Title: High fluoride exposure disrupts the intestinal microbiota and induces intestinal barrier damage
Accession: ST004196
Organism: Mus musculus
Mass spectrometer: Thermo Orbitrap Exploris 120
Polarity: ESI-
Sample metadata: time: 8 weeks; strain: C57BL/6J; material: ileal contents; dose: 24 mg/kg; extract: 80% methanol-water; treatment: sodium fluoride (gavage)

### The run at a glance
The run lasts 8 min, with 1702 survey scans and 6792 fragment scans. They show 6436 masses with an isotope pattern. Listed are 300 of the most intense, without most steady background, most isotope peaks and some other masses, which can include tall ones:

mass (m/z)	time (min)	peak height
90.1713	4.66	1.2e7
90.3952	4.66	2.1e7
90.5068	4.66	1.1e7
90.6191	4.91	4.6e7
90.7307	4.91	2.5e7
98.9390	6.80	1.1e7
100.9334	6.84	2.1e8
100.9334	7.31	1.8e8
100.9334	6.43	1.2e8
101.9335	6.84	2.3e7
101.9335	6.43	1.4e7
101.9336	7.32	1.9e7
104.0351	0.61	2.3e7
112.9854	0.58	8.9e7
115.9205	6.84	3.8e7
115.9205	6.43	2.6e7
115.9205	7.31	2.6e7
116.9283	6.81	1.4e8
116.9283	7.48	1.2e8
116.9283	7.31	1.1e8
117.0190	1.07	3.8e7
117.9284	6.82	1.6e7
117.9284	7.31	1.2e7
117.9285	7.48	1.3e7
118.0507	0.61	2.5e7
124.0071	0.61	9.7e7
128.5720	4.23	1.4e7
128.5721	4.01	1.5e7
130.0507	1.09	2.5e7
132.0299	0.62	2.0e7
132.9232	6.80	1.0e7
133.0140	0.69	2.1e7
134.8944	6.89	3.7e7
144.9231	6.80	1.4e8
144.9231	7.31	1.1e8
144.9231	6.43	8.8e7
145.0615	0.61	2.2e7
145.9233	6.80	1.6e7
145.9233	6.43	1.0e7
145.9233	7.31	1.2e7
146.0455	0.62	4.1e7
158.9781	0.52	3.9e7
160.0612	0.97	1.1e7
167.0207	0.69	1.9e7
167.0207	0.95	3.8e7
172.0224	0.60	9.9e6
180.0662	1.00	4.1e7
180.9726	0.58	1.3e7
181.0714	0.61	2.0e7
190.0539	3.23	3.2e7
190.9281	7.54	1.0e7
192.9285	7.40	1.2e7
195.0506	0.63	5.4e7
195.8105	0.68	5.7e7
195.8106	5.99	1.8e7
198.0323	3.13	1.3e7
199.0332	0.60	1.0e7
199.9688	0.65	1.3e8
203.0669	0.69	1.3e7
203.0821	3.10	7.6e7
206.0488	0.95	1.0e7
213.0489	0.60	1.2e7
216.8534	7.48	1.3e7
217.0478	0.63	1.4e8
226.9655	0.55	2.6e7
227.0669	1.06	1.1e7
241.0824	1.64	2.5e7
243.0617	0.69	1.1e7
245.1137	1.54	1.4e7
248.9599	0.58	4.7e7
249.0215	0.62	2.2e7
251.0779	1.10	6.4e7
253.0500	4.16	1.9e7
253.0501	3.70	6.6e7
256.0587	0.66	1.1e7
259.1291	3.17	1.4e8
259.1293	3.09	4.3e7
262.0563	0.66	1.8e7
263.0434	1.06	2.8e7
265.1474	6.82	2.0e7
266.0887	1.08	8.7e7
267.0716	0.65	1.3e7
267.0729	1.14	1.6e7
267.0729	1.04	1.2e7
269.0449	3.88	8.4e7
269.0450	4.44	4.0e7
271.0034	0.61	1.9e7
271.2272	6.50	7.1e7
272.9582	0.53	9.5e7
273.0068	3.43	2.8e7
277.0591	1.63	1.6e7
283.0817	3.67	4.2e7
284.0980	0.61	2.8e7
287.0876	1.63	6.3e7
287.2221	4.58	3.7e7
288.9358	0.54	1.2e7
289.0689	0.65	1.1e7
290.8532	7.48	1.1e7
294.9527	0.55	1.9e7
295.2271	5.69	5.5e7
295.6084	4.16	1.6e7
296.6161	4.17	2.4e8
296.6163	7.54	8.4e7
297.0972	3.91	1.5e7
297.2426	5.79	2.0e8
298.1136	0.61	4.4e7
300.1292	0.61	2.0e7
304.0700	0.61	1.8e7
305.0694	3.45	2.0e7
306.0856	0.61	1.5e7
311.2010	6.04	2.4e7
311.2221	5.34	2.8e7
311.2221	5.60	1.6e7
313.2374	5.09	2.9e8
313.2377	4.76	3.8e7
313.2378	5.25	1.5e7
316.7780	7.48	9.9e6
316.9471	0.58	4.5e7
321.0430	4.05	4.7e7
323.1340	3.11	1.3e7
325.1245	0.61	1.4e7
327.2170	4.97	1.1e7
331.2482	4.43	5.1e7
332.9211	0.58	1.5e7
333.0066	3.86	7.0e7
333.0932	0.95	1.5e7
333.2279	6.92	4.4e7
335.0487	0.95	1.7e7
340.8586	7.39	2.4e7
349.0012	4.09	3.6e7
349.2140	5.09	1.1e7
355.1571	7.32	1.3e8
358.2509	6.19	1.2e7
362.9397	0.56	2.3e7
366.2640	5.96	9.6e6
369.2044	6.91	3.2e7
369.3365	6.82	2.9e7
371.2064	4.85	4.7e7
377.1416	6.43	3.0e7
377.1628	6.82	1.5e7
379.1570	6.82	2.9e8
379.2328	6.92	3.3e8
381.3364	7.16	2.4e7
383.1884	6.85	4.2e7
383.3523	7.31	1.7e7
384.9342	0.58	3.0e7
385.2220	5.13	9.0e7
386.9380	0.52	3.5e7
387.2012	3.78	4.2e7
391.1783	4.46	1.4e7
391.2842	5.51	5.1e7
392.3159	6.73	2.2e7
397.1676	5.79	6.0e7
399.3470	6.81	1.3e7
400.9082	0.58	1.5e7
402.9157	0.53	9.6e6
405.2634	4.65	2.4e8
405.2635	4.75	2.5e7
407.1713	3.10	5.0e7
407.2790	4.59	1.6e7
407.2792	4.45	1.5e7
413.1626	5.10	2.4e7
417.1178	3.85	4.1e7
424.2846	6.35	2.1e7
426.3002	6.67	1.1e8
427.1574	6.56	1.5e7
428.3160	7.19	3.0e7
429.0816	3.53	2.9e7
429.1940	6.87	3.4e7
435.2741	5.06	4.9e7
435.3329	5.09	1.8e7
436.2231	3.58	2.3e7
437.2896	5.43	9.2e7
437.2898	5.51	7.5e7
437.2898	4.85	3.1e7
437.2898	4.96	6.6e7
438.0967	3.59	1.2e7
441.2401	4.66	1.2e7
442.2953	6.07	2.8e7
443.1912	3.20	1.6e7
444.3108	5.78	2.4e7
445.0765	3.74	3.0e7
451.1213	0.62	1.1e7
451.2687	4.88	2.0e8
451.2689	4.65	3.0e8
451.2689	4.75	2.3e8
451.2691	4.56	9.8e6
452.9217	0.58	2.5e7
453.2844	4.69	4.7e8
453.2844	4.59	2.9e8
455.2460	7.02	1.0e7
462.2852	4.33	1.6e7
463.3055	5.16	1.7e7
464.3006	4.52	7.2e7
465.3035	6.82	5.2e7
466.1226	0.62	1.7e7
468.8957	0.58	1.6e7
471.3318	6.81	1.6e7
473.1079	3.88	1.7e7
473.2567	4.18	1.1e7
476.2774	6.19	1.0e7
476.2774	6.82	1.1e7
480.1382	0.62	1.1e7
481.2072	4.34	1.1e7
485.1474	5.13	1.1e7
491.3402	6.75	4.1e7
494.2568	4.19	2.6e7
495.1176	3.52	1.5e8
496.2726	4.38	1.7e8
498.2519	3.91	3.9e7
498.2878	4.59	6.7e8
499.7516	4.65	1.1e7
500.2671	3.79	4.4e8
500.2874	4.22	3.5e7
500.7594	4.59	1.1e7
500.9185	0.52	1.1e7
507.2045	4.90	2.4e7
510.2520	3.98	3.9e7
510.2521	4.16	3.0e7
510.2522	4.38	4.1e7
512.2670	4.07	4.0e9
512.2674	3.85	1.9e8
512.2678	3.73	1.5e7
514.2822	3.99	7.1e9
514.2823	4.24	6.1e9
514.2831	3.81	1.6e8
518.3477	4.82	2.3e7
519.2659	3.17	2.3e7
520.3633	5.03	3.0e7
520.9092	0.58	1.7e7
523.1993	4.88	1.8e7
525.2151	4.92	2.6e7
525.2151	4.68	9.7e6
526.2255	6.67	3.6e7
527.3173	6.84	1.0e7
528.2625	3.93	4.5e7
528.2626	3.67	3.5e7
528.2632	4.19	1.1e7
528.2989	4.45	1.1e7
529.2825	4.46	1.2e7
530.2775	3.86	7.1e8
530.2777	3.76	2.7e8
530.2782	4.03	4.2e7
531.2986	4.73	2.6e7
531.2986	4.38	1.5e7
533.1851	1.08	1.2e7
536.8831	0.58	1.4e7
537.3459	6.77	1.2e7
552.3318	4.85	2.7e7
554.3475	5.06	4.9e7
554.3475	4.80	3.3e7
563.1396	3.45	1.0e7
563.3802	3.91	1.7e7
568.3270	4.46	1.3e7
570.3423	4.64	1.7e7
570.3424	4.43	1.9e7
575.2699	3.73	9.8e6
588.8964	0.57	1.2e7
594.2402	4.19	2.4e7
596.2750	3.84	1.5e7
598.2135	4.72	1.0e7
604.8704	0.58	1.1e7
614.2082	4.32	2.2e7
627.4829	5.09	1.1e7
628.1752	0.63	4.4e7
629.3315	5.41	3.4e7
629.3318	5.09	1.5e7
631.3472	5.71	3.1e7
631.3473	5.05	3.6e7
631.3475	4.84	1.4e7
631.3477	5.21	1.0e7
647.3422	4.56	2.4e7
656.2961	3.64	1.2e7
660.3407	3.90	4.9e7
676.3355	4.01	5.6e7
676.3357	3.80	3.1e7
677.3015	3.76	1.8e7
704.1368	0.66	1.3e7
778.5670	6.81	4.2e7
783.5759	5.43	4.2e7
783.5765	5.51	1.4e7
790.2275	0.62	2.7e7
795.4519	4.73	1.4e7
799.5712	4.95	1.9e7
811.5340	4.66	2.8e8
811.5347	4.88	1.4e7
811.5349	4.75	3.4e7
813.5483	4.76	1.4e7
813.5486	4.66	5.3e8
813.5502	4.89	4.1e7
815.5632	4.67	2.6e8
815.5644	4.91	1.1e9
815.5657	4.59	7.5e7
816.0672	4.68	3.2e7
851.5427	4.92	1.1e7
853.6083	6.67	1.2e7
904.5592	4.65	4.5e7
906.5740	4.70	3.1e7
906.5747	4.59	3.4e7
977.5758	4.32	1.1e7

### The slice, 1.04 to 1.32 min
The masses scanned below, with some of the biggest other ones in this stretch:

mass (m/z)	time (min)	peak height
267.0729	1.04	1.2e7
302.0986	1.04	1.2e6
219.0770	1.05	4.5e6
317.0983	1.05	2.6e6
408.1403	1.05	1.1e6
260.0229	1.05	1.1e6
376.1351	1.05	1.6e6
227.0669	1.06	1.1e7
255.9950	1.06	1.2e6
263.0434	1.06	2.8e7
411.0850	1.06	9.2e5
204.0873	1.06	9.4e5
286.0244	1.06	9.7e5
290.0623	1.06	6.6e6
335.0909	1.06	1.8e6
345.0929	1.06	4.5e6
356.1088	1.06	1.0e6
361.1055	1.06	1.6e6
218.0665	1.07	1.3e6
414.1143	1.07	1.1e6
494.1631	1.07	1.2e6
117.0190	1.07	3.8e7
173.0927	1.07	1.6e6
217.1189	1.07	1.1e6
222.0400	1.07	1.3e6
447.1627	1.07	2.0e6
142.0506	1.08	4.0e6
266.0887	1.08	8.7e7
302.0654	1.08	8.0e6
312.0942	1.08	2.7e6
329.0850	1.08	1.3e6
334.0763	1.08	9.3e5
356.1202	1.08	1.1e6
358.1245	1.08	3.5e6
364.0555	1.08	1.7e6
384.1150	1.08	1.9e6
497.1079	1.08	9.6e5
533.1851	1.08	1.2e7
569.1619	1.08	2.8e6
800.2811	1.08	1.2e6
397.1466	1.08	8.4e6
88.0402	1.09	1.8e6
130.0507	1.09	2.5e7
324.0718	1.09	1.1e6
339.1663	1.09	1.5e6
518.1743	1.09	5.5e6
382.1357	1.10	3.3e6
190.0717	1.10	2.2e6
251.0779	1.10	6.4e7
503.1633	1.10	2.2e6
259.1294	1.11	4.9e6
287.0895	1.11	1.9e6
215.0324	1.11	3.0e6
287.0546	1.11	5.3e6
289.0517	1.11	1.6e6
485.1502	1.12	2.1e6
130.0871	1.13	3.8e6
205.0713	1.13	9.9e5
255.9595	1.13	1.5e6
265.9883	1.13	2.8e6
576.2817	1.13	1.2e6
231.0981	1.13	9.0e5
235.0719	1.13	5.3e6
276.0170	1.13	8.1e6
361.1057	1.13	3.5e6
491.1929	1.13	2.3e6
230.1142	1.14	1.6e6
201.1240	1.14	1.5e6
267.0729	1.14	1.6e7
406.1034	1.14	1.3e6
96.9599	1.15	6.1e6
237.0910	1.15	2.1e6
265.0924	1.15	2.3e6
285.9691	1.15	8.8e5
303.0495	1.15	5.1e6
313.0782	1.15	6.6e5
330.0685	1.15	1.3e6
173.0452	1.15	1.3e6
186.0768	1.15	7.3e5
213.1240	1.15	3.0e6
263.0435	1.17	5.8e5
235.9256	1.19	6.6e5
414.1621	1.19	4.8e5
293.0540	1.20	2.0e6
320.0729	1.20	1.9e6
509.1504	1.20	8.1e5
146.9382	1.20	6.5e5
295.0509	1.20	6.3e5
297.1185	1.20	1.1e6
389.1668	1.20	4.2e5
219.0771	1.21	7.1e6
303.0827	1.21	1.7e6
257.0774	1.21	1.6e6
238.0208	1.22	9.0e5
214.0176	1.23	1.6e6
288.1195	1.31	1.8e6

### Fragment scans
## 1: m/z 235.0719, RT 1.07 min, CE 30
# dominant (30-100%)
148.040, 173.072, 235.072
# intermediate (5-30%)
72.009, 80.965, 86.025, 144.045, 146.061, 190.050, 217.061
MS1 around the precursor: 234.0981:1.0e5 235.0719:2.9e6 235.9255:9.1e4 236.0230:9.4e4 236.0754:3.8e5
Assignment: Likely formula C11H12N2O4 ([M-H]-, ion C11H11N2O4-). Confidence 1.00.
Structure candidates for C11H12N2O4 [M-H]-, most likely first:
0.36 Formylkynurenine, NC(CC(=O)c1ccccc1NC=O)C(=O)O
0.24 3-(3-hydroxy-2-oxo-2,3-dihydro-1H-indol-3-yl)-alanine, NC(CC1(O)C(=O)Nc2ccccc21)C(=O)O
0.10 2-amino-3-(1-hydroxy-2-oxo-3H-indol-3-yl)propanoic acid, NC(CC1C(=O)N(O)c2ccccc21)C(=O)O
0.09 O=C(O)C1CC2(O)c3ccccc3NC2(O)N1
0.08 O=C(O)C1CC2c3ccccc3N(O)C2(O)N1
0.13 something else
Peaks:
m/z 72.009 C2H2NO2- (C9H9NO2 lost)
m/z 86.025 C3H4NO2- (C8H7NO2 lost)
m/z 144.045 C9H6NO- (C2H5NO3 lost)
m/z 146.061 C9H8NO- (C2H3NO3 lost)
m/z 148.040 C8H6NO2- (C3H5NO2 lost)
m/z 173.072 C10H9N2O- (CH2O3 lost)
m/z 190.050 C10H8NO3- (CH3NO lost)
m/z 217.061 C11H9N2O3- (H2O lost)
m/z 235.072 C11H11N2O4- precursor

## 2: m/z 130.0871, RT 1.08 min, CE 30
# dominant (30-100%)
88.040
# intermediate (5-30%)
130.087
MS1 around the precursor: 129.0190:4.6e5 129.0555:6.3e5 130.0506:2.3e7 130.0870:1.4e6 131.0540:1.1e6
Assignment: The ion is C6H12NO2-. May be an in-source fragment. Confidence 0.98.
Peaks:
m/z 88.040 C3H6NO2- (C3H6 lost)
m/z 130.087 C6H12NO2- precursor

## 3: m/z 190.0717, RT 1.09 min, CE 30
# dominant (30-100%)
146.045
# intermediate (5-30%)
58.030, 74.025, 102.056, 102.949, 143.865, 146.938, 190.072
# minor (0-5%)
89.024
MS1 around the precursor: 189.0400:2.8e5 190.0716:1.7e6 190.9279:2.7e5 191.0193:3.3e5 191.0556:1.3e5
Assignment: The ion is C7H12NO5-. Confidence 1.00. Likely class: Carboxylic acids and derivatives.
Peaks:
m/z 58.030 C2H4NO- (C5H8O4 lost)
m/z 74.025 C2H4NO2- (C5H8O3 lost)
m/z 89.024 C3H5O3- (C4H7NO2 lost)
m/z 102.056 C4H8NO2- (C3H4O3 lost)
m/z 146.045 C5H8NO4- (C2H4O lost)
m/z 190.072 C7H12NO5- precursor

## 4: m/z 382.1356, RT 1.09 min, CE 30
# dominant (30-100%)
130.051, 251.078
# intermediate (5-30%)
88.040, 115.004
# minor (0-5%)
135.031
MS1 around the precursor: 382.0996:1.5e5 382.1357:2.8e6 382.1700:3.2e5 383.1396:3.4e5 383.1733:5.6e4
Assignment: Formula: undetermined. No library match.

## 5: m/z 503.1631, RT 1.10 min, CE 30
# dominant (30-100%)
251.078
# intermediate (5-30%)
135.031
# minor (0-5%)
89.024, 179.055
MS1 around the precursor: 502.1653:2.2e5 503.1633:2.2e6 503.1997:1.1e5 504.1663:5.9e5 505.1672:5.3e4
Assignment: The ion is C20H23N8O8-. Confidence 0.98.
Peaks:
m/z 89.024 C3H5O3-
m/z 135.031 C5H3N4O-
m/z 179.055 C6H11O6-
m/z 251.078 C10H11N4O4-

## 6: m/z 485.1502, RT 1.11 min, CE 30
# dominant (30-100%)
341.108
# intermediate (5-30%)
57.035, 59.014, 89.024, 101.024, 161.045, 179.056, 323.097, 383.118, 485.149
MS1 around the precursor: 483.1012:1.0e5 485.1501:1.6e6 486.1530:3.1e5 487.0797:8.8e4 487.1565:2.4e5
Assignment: Likely formula C18H30O15 ([M-H]-, ion C18H29O15-). Confidence 0.99.
Peaks:
m/z 57.035 C3H5O-
m/z 59.014 C2H3O2-
m/z 89.024 C3H5O3-
m/z 101.024 C4H5O3-
m/z 161.045 C6H9O5-
m/z 179.056 C6H11O6-
m/z 323.097 C12H19O10- (C6H10O5 lost)
m/z 341.108 C12H21O11- (C6H8O4 lost)
m/z 383.118 C14H23O12- (C4H6O3 lost)
m/z 485.149 C18H29O15- precursor

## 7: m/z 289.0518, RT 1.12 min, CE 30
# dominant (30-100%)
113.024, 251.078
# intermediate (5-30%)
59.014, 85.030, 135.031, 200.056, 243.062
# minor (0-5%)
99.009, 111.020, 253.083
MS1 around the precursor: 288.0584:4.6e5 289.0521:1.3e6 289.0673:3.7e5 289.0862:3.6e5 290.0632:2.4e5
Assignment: Likely Deoxyinosine, O=c1[nH]cnc2c1ncn2C1CC(O)C(CO)O1 (C10H12N4O4, [M+Cl]-). The selected precursor is its M+2 isotope peak. Confidence 0.80.

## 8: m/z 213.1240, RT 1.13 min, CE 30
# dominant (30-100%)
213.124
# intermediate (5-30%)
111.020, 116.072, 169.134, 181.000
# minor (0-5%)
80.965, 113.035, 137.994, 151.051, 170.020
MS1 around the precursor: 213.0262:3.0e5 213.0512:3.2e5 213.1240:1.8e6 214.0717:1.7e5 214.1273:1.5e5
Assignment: The ion is C10H17N2O3-. Confidence 1.00.
Peaks:
m/z 111.020 C4H3N2O2- (C6H14O lost)
m/z 113.035 C4H5N2O2- (C6H12O lost)
m/z 116.072 C5H10NO2- (C5H7NO lost)
m/z 151.051 C7H7N2O2-
m/z 169.134 C9H17N2O- (CO2 lost)
m/z 213.124 C10H17N2O3- precursor

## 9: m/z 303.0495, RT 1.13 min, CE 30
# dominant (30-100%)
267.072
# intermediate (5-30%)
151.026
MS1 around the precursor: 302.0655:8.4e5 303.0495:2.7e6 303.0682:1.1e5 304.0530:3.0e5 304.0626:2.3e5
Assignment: Likely formula C10H12N4O5 ([M+Cl]-, ion C10H12ClN4O5-). Confidence 0.99.
Structure candidates for C10H12N4O5 [M+Cl]-, most likely first:
0.18 O=c1[nH]c(=O)c2ncn(C3CC(O)C(CO)O3)c2[nH]1
0.09 O=c1[nH]c(=O)n(C2CC(O)C(CO)O2)c2nc[nH]c12
0.06 xanthosine, O=c1nc(O)c2c(ncn2C2CC(O)C(CO)O2)[nH]1
0.04 O=c1c2ncn(C3CC(O)C(CO)O3)c2ncn1O
0.04 O=c1[nH]c2ncn(C3CC(O)C(CO)O3)c(=O)c2[nH]1
0.59 something else
Peaks:
m/z 151.026 C5H3N4O2- (C5H9ClO3 lost)
m/z 267.072 C10H11N4O5- (HCl lost)

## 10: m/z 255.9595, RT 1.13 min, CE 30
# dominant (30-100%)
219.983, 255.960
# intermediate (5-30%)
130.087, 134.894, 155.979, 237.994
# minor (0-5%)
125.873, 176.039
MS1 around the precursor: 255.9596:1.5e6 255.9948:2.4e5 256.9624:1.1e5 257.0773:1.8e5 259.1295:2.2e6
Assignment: Mass differences fit HCl to 219.983. Formula: undetermined. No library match.

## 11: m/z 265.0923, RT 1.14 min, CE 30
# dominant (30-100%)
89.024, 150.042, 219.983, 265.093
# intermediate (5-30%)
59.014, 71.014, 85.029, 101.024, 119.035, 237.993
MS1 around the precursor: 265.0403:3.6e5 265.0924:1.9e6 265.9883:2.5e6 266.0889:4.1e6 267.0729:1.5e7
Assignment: Likely formula C10H18O8 ([M-H]-, ion C10H17O8-). Confidence 0.99.
Peaks:
m/z 59.014 C2H3O2-
m/z 71.014 C3H3O2- (C7H14O6 lost)
m/z 85.029 C4H5O2- (C6H12O6 lost)
m/z 89.024 C3H5O3- (C7H12O5 lost)
m/z 101.024 C4H5O3- (C6H12O5 lost)
m/z 119.035 C4H7O4- (C6H10O4 lost)
m/z 265.093 C10H17O8- precursor

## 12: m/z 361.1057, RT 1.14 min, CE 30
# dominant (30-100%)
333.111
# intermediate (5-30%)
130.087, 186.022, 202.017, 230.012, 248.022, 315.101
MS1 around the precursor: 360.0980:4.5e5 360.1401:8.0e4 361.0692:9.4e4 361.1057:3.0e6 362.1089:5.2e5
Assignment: Mass differences fit CO to 333.111, CH2O2 to 315.101. Formula: undetermined. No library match.

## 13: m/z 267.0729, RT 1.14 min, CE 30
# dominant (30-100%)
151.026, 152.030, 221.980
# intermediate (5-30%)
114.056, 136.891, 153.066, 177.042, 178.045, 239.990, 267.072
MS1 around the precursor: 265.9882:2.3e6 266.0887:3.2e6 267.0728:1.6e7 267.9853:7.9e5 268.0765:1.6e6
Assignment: Elutes with scan 9, and together they fit one molecule, C10H12N4O5, as [M+Cl]- there and [M-H]- here. That would make the ion C10H11N4O5-.

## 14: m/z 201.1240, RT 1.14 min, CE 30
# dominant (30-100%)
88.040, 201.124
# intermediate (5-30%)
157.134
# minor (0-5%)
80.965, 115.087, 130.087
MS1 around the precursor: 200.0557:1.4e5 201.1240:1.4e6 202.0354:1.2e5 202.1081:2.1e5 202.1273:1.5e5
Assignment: The ion is C9H17N2O3-. Confidence 1.00.
Peaks:
m/z 88.040 C3H6NO2- (C6H11NO lost)
m/z 115.087 C5H11N2O- (C4H6O2 lost)
m/z 130.087 C6H12NO2- (C3H5NO lost)
m/z 157.134 C8H17N2O- (CO2 lost)
m/z 201.124 C9H17N2O3- precursor

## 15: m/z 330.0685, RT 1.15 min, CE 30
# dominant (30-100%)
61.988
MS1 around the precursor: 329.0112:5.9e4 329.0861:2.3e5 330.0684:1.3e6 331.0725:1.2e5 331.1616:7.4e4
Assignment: Appears at about the same time as scan 9, and the two masses fit one molecule, C10H12N4O5, as [M+Cl]- there and [M+NO3]- here. So this ion is probably C10H12N5O8-.

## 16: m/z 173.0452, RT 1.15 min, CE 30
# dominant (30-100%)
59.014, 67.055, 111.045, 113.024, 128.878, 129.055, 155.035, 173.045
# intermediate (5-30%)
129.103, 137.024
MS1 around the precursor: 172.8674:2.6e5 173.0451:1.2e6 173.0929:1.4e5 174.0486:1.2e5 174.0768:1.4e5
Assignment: The ion is C7H9O5-. Confidence 1.00.
Peaks:
m/z 59.014 C2H3O2- (C5H6O3 lost)
m/z 67.055 C5H7- (C2H2O5 lost)
m/z 111.045 C6H7O2- (CH2O3 lost)
m/z 113.024 C5H5O3- (C2H4O2 lost)
m/z 129.055 C6H9O3- (CO2 lost)
m/z 137.024 C7H5O3- (2 H2O lost)
m/z 155.035 C7H7O4- (H2O lost)
m/z 173.045 C7H9O5- precursor

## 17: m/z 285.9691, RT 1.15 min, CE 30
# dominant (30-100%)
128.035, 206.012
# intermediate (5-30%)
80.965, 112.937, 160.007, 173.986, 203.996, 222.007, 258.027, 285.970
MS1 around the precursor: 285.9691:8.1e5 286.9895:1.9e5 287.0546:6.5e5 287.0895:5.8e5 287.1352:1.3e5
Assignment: Mass differences fit SO3 to 206.012. Ranked ion formulas (unconfirmed): C6H8NO8S2- 0.65. The first would be C6H9NO8S2 as [M-H]-. Assuming C6H8NO8S2-: assigned product ions: 222.007 C6H8NO6S-, 206.012 C6H8NO5S-, 203.996 C6H6NO5S-, 173.986 C5H4NO4S-, 160.007 C5H6NO3S-, 128.035 C5H6NO3-, 112.937 HO3S2-, 80.965 HO3S-. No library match.

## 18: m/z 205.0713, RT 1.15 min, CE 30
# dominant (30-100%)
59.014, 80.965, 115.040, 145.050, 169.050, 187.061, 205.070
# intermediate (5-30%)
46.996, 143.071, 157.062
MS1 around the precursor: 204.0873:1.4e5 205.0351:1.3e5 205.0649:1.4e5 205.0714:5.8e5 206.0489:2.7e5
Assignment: The ion is C8H13O6-. Confidence 1.00.
Peaks:
m/z 59.014 C2H3O2- (C6H10O4 lost)
m/z 115.040 C5H7O3- (C3H6O3 lost)
m/z 143.071 C7H11O3- (CH2O3 lost)
m/z 145.050 C6H9O4- (C2H4O2 lost)
m/z 169.050 C8H9O4- (2 H2O lost)
m/z 187.061 C8H11O5- (H2O lost)
m/z 205.070 C8H13O6- precursor

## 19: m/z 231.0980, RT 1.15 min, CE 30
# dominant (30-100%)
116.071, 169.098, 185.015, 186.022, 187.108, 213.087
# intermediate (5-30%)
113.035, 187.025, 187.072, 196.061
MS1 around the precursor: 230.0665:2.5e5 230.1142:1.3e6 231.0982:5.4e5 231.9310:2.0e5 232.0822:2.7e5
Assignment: Tentatively Aspartyl-Valine, CC(C)C(NC(=O)C(N)CC(=O)O)C(=O)O or a related isomer (C9H16N2O5, [M-H]-). Confidence 0.52.
Structure candidates for C9H16N2O5 [M-H]-, most likely first:
0.19 Aspartyl-Valine, CC(C)C(NC(=O)C(N)CC(=O)O)C(=O)O
0.81 something else
Peaks:
m/z 113.035 C4H5N2O2- (C5H10O3 lost)
m/z 116.071 C5H10NO2- (C4H5NO3 lost)
m/z 169.098 C8H13N2O2- (CH2O3 lost)
m/z 187.072 C7H11N2O4- (C2H4O lost)
m/z 187.108 C8H15N2O3- (CO2 lost)
m/z 196.061 C9H10NO4- (H2O + NH3 lost)
m/z 213.087 C9H13N2O4- (H2O lost)

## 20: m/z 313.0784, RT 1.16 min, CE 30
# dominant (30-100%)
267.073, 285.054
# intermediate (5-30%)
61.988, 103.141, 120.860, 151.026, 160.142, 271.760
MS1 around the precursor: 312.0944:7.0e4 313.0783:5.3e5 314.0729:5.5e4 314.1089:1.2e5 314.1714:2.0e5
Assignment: Elutes with scan 9, and the two masses fit one molecule, C10H12N4O5, as [M+Cl]- there and [M+HCOO]- here. The ion is then C11H13N4O7-.

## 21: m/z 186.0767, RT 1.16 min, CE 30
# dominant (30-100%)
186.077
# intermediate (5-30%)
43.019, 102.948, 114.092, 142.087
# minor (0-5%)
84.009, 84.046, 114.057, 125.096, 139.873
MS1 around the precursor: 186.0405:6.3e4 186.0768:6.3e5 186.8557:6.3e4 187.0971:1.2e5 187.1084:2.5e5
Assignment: Likely formula C8H13NO4 ([M-H]-, ion C8H12NO4-). Confidence 0.86.
Peaks:
m/z 43.019 C2H3O- (C6H9NO3 lost)
m/z 84.009 C3H2NO2- (C5H10O2 lost)
m/z 84.046 C4H6NO- (C4H6O3 lost)
m/z 114.057 C5H8NO2- (C3H4O2 lost)
m/z 114.092 C6H12NO- (C2O3 lost)
m/z 142.087 C7H12NO2- (CO2 lost)
m/z 186.077 C8H12NO4- precursor

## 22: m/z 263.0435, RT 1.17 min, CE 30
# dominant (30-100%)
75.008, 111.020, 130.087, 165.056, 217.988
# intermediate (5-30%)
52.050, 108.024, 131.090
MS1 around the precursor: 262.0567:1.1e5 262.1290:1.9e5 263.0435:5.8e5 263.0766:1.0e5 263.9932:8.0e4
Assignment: Tentatively deoxyuridine, O=c1ccn(C2CC(O)C(CO)O2)c(=O)[nH]1 (C9H12N2O5, [M+Cl]-). Confidence 0.68.
Structure candidates for C9H12N2O5 [M+Cl]-, most likely first:
0.68 deoxyuridine, O=c1ccn(C2CC(O)C(CO)O2)c(=O)[nH]1
0.04 O=c1ccn(C2COC(CO)C2O)c(=O)[nH]1
0.03 CC1OC(n2ccc(=O)[nH]c2=O)C(O)C1O
0.25 something else
Peaks:
m/z 75.008 C2H3O3- (C7H9ClN2O2 lost)
m/z 111.020 C4H3N2O2- (C5H9ClO3 lost)
m/z 130.087 C6H12NO2- (C3ClNO3 lost)
m/z 165.056 C9H9O3- (H3ClN2O2 lost)

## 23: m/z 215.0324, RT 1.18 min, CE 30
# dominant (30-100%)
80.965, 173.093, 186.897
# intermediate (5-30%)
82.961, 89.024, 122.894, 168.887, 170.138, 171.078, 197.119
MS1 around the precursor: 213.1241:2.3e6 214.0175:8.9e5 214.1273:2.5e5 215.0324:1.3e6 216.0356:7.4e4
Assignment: Reads as inorganic or metal-containing ion. Confidence 0.80.

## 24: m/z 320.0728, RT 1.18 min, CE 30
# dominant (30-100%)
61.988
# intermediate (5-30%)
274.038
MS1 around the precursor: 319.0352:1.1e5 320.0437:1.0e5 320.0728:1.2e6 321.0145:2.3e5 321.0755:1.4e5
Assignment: Ranked ion formulas (unconfirmed): C10H14N3O9- 0.83; C16H12F2NO4- 0.15. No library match.

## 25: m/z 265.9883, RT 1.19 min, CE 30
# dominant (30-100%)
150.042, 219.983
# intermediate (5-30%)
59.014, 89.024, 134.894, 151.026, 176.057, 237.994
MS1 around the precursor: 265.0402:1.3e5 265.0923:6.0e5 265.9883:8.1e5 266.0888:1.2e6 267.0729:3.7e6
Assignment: Mass differences fit CH2O2 to 219.983. Formula: undetermined. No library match. The spectrum may be mixed.

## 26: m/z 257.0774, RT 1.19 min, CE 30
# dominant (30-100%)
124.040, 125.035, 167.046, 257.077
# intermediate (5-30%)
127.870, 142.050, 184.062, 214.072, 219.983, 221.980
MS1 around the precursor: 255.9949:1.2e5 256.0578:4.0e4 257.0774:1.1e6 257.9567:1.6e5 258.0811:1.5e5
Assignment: Tentative: 5-Methyluridine (C10H14N2O6, [M-H]-), Cc1cn(C2OC(CO)C(O)C2O)c(=O)[nH]c1=O, or a close isomer.
Peaks:
m/z 124.040 C6H6NO2- (C4H7NO4 lost)
m/z 125.035 C5H5N2O2- (C5H8O4 lost)
m/z 142.050 C6H8NO3- (C4H5NO3 lost)
m/z 167.046 C7H7N2O3- (C3H6O3 lost)
m/z 214.072 C9H12NO5- (HNCO lost)
m/z 257.077 C10H13N2O6- precursor

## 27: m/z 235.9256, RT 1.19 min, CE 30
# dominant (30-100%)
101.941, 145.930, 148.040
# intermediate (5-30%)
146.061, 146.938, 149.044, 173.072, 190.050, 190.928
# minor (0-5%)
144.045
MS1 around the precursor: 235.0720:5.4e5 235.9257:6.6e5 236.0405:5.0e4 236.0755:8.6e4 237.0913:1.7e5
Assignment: Reads as inorganic or metal-containing ion. A better scan would help confirm this. Confidence 0.78.

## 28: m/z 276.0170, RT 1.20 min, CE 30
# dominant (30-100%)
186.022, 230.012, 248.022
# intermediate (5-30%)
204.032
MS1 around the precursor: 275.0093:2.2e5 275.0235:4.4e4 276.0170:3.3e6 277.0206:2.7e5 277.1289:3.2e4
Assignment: Best ion formula, uncertain: C9H10NO7S-. Confidence 0.67.
Peaks:
m/z 186.022 C7H8NO3S- (C2H2O4 lost)
m/z 204.032 C7H10NO4S- (C2O3 lost)
m/z 230.012 C8H8NO5S- (CH2O2 lost)
m/z 248.022 C8H10NO6S- (CO lost)

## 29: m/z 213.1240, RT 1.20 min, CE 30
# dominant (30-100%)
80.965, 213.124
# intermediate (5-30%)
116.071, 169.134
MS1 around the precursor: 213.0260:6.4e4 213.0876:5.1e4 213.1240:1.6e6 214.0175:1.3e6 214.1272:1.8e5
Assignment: The ion is C10H17N2O3-.

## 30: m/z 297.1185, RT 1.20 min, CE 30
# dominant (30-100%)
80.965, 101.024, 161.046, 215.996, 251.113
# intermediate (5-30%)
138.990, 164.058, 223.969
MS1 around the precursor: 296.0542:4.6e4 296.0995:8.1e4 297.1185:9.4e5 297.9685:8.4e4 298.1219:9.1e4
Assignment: The ion is C11H21O9-.

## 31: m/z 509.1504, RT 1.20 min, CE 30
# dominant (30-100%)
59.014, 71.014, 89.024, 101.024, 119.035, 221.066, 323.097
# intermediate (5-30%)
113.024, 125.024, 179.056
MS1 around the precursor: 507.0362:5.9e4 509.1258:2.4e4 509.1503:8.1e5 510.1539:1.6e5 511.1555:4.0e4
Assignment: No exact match. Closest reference: 2-(4-Hydroxy-3-methoxyphenoxy)-6-[(3,4,5-trihydroxyoxan-2-yl)oxymethyl]oxane-3,4,5-triol, COc1cc(OC2OC(COC3OCC(O)C(O)C3O)C(O)C(O)C2O)ccc1O ([M+HCOO]- 479.1406), shifted by +30.0106 (+CH2O). Ion C20H29O15-, neutral C19H28O13. The link is tentative.
Peaks:
m/z 59.014 C2H3O2-
m/z 71.014 C3H3O2-
m/z 89.024 C3H5O3-
m/z 101.024 C4H5O3-
m/z 113.024 C5H5O3-
m/z 119.035 C4H7O4-
m/z 125.024 C6H5O3-
m/z 179.056 C6H11O6-
m/z 221.066 C8H13O7-

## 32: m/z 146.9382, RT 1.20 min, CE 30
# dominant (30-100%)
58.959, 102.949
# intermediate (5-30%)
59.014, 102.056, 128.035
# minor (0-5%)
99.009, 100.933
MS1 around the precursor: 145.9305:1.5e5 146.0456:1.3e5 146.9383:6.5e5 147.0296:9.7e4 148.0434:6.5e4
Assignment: Probably not a sample metabolite as such: iron adduct ion, FeC2H3O4-. Confidence 0.97.

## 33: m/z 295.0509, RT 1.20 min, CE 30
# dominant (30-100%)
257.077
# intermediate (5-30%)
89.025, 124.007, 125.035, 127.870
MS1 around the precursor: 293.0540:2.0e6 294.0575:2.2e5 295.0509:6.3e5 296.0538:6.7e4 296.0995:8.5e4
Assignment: Tentatively 5-Methyluridine, Cc1cn(C2OC(CO)C(O)C2O)c(=O)[nH]c1=O (C10H14N2O6, [M+Cl]-). The selected precursor is its M+2 isotope peak. Confidence 0.64.

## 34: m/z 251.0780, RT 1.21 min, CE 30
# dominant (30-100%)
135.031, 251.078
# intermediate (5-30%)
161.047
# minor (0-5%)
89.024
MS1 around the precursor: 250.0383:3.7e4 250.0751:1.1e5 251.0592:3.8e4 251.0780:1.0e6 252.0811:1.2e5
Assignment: Tentatively Deoxyinosine, O=c1[nH]cnc2c1ncn2C1CC(O)C(CO)O1 (C10H12N4O4, [M-H]-). Confidence 0.61.
Structure candidates for C10H12N4O4 [M-H]-, most likely first:
0.61 Deoxyinosine, O=c1[nH]cnc2c1ncn2C1CC(O)C(CO)O1
0.03 1-[4-hydroxy-5-(hydroxymethyl)oxolan-2-yl]-7H-purin-6-one, O=c1c2[nH]cnc2ncn1C1CC(O)C(CO)O1
0.36 something else
Peaks:
m/z 89.024 C3H5O3- (C7H6N4O lost)
m/z 135.031 C5H3N4O- (C5H8O3 lost)
m/z 161.047 C7H5N4O- (C3H6O3 lost)
m/z 251.078 C10H11N4O4- precursor

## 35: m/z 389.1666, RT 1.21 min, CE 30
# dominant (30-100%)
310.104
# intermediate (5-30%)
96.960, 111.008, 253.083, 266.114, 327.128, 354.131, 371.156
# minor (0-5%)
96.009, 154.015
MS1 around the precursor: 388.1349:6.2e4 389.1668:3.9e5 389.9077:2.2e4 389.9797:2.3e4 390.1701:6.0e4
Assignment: Likely formula C15H26N4O8 ([M-H]-, ion C15H25N4O8-). Confidence 0.98.
Peaks:
m/z 96.009 C4H2NO2-
m/z 111.008 C5H3O3-
m/z 154.015 C6H4NO4-
m/z 253.083 C11H13N2O5- (C4H12N2O3 lost)
m/z 266.114 C12H16N3O4- (C3H9NO4 lost)
m/z 310.104 C13H16N3O6-
m/z 371.156 C15H23N4O7- (H2O lost)

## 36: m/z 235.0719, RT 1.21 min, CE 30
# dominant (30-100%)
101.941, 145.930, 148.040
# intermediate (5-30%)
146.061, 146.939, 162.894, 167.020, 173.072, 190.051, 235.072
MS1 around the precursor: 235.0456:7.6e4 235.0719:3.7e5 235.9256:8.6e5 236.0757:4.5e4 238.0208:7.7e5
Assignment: The ion is C11H11N2O4-. Some main peaks are unassigned, so the spectrum may be mixed.

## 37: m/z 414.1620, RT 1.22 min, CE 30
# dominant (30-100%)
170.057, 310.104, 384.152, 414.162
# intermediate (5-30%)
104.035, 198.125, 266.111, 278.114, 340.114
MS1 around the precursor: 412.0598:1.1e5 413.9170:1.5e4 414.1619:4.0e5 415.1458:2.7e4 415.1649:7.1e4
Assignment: Mass differences fit CH2O to 384.152. Formula: undetermined. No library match.

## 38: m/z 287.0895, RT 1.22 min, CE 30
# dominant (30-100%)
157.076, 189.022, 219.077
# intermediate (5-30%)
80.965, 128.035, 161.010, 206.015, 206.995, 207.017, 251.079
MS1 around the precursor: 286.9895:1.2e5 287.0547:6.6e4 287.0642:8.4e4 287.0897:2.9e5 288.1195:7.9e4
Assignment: Formula: undetermined. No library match. The spectrum may be mixed.

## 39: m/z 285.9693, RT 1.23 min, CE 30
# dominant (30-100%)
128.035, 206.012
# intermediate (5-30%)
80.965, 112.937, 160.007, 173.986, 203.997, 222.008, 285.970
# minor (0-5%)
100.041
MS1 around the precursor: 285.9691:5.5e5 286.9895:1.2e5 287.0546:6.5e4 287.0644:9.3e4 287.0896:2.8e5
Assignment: Mass differences fit SO3 to 206.012. Ranked ion formulas (unconfirmed): C6H8NO8S2- 0.61. The first would be C6H9NO8S2 as [M-H]-. Assuming C6H8NO8S2-: fragment formulas: 222.008 C6H8NO6S-, 206.012 C6H8NO5S-, 203.997 C6H6NO5S-, 173.986 C5H4NO4S-, 160.007 C5H6NO3S-, 128.035 C5H6NO3-, 112.937 HO3S2-, 100.041 C4H6NO2-, 80.965 HO3S-. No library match.

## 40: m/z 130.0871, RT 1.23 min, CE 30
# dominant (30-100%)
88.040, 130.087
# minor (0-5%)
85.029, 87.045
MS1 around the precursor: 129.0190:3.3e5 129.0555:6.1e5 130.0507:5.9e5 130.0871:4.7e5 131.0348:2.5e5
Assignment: Likely formula C6H13NO2 ([M-H]-, ion C6H12NO2-). Confidence 0.95.
Structure candidates for C6H13NO2 [M-H]-, most likely first:
0.22 Leucine, CC(C)CC(N)C(=O)O
0.06 2-(propan-2-ylamino)propanoic acid, CC(C)NC(C)C(=O)O
0.04 Isoleucine, CCC(C)C(N)C(=O)O
0.68 something else
Peaks:
m/z 85.029 C4H5O2- (C2H7N lost)
m/z 87.045 C4H7O2- (C2H5N lost)
m/z 88.040 C3H6NO2- (C3H6 lost)
m/z 130.087 C6H12NO2- precursor

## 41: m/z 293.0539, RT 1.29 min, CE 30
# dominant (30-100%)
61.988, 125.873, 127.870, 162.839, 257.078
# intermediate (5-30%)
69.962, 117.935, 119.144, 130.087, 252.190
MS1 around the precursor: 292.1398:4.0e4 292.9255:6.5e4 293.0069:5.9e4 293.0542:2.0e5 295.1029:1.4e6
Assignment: Elutes with scan 26, and the two masses fit one molecule, C10H14N2O6, as [M-H]- there and [M+Cl]- here. The ion is then C10H14ClN2O6-.

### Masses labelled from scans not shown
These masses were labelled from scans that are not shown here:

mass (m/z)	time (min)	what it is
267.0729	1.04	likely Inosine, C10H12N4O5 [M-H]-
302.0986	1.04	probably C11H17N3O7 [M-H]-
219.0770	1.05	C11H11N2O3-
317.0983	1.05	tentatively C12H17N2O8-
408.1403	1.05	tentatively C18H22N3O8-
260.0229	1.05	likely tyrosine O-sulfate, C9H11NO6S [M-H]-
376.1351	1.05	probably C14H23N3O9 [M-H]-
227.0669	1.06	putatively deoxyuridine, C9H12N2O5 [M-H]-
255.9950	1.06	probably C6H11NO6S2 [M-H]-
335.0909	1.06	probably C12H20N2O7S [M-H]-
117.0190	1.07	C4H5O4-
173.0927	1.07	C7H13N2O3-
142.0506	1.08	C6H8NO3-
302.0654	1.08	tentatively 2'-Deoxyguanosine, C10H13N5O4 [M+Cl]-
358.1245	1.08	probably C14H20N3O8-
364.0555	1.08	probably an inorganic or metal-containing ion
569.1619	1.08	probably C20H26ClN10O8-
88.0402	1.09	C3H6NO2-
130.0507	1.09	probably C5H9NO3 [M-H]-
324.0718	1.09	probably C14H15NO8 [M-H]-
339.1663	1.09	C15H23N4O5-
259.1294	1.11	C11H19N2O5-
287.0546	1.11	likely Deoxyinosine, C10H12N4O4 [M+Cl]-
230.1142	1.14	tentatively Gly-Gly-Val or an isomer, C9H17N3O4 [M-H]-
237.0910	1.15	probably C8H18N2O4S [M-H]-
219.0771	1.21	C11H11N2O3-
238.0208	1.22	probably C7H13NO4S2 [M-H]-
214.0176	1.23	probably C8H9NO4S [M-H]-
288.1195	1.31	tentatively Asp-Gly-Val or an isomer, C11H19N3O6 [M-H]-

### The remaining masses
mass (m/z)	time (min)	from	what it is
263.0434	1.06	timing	probably [M+Cl]- of the molecule that gives 227.0669 (putatively deoxyuridine)
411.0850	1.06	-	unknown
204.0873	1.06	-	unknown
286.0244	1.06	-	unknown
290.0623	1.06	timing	probably [M+NO3]- of the molecule that gives 227.0669 (putatively deoxyuridine)
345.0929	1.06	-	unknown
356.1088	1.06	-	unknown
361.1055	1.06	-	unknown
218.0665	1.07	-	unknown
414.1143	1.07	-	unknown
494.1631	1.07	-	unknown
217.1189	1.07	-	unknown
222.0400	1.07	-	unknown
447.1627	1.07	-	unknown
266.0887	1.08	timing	probably [M-H]- of the molecule that gives 302.0654 (tentatively 2'-Deoxyguanosine)
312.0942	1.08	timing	probably [M+HCOO]- of the molecule that gives 302.0654 (tentatively 2'-Deoxyguanosine)
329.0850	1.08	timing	probably [M+NO3]- of the molecule that gives 302.0654 (tentatively 2'-Deoxyguanosine)
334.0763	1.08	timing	probably [M-H+HCOONa]- of the molecule that gives 302.0654 (tentatively 2'-Deoxyguanosine)
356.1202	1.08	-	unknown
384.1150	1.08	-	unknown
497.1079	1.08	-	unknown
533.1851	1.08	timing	probably [2M-H]- of the molecule that gives 302.0654 (tentatively 2'-Deoxyguanosine)
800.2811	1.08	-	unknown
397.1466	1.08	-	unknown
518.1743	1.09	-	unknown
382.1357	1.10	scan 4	unknown
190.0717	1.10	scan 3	C7H12NO5-
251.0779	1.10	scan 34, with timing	probably [M-H]- of the molecule that gives 287.0546 (likely Deoxyinosine)
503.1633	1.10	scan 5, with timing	probably [2M-H]- of the molecule that gives 287.0546 (likely Deoxyinosine)
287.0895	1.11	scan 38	unknown
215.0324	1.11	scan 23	probably an inorganic or metal-containing ion
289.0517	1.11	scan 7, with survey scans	probably an isotope peak of 287.0546
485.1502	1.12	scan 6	probably C18H30O15 [M-H]-
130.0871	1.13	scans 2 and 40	probably C6H13NO2 [M-H]-
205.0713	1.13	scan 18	C8H13O6-
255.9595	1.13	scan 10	unknown
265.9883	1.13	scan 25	unknown
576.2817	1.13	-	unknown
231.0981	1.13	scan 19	tentatively Aspartyl-Valine or an isomer, C9H16N2O5 [M-H]-
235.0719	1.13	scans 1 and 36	probably C11H12N2O4 [M-H]-
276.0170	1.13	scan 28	tentatively C9H10NO7S-
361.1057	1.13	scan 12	unknown
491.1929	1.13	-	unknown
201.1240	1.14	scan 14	C9H17N2O3-
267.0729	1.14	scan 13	probably C10H12N4O5 [M-H]- (the spectrum may be mixed)
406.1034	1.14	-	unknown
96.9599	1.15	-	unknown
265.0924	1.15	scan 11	probably C10H18O8 [M-H]-
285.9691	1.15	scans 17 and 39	unknown
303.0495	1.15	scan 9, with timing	probably [M+Cl]- of the molecule that gives 267.0729 (C10H12N4O5)
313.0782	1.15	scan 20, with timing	probably [M+HCOO]- of the molecule that gives 267.0729 (C10H12N4O5)
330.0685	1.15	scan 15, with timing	probably [M+NO3]- of the molecule that gives 267.0729 (C10H12N4O5)
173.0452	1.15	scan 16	C7H9O5-
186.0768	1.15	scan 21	probably C8H13NO4 [M-H]-
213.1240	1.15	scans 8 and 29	C10H17N2O3-
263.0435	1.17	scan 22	tentatively deoxyuridine, C9H12N2O5 [M+Cl]-
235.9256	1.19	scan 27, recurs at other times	probably an inorganic or metal-containing ion (perhaps background, or a peak's tail)
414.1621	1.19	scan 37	unknown
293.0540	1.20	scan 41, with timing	probably [M+Cl]- of the molecule that gives 257.0774 (tentatively 5-Methyluridine or an isomer)
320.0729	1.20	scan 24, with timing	probably [M+NO3]- of the molecule that gives 257.0774 (tentatively 5-Methyluridine or an isomer)
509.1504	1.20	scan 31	probably C19H28O13 [M+HCOO]-
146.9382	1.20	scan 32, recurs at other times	probably an iron adduct ion (perhaps background, or a peak's tail)
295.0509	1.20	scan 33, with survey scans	probably an isotope peak of 293.0540
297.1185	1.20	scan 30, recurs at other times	probably C11H21O9- (perhaps background, or a peak's tail)
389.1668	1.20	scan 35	probably C15H26N4O8 [M-H]-
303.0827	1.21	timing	probably [M+HCOO]- of the molecule that gives 257.0774 (tentatively 5-Methyluridine or an isomer)
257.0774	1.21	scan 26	tentatively 5-Methyluridine or an isomer, C10H14N2O6 [M-H]-

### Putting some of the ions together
- At 1.06 min, 3 masses probably come from one molecule, putatively deoxyuridine (C9H12N2O5): 227.0669 [M-H]-, 263.0434 [M+Cl]- and 290.0623 [M+NO3]-.
- At 1.08 min, 6 masses probably come from one molecule, tentatively 2'-Deoxyguanosine (C10H13N5O4): 302.0654 [M+Cl]-, 266.0887 [M-H]-, 312.0942 [M+HCOO]-, 329.0850 [M+NO3]-, 334.0763 [M-H+HCOONa]- and 533.1851 [2M-H]-.
- At 1.11 min, 3 masses probably come from one molecule, likely Deoxyinosine (C10H12N4O4): 287.0546 [M+Cl]-, 251.0779 [M-H]- and 503.1633 [2M-H]-.
- At 1.14 min, 4 masses probably come from one molecule, C10H12N4O5: 267.0729 [M-H]-, 313.0782 [M+HCOO]-, 303.0495 [M+Cl]- and 330.0685 [M+NO3]-.
- At 1.21 min, 4 masses probably come from one molecule, tentatively 5-Methyluridine or an isomer (C10H14N2O6): 257.0774 [M-H]-, 303.0827 [M+HCOO]-, 293.0540 [M+Cl]- and 320.0729 [M+NO3]-.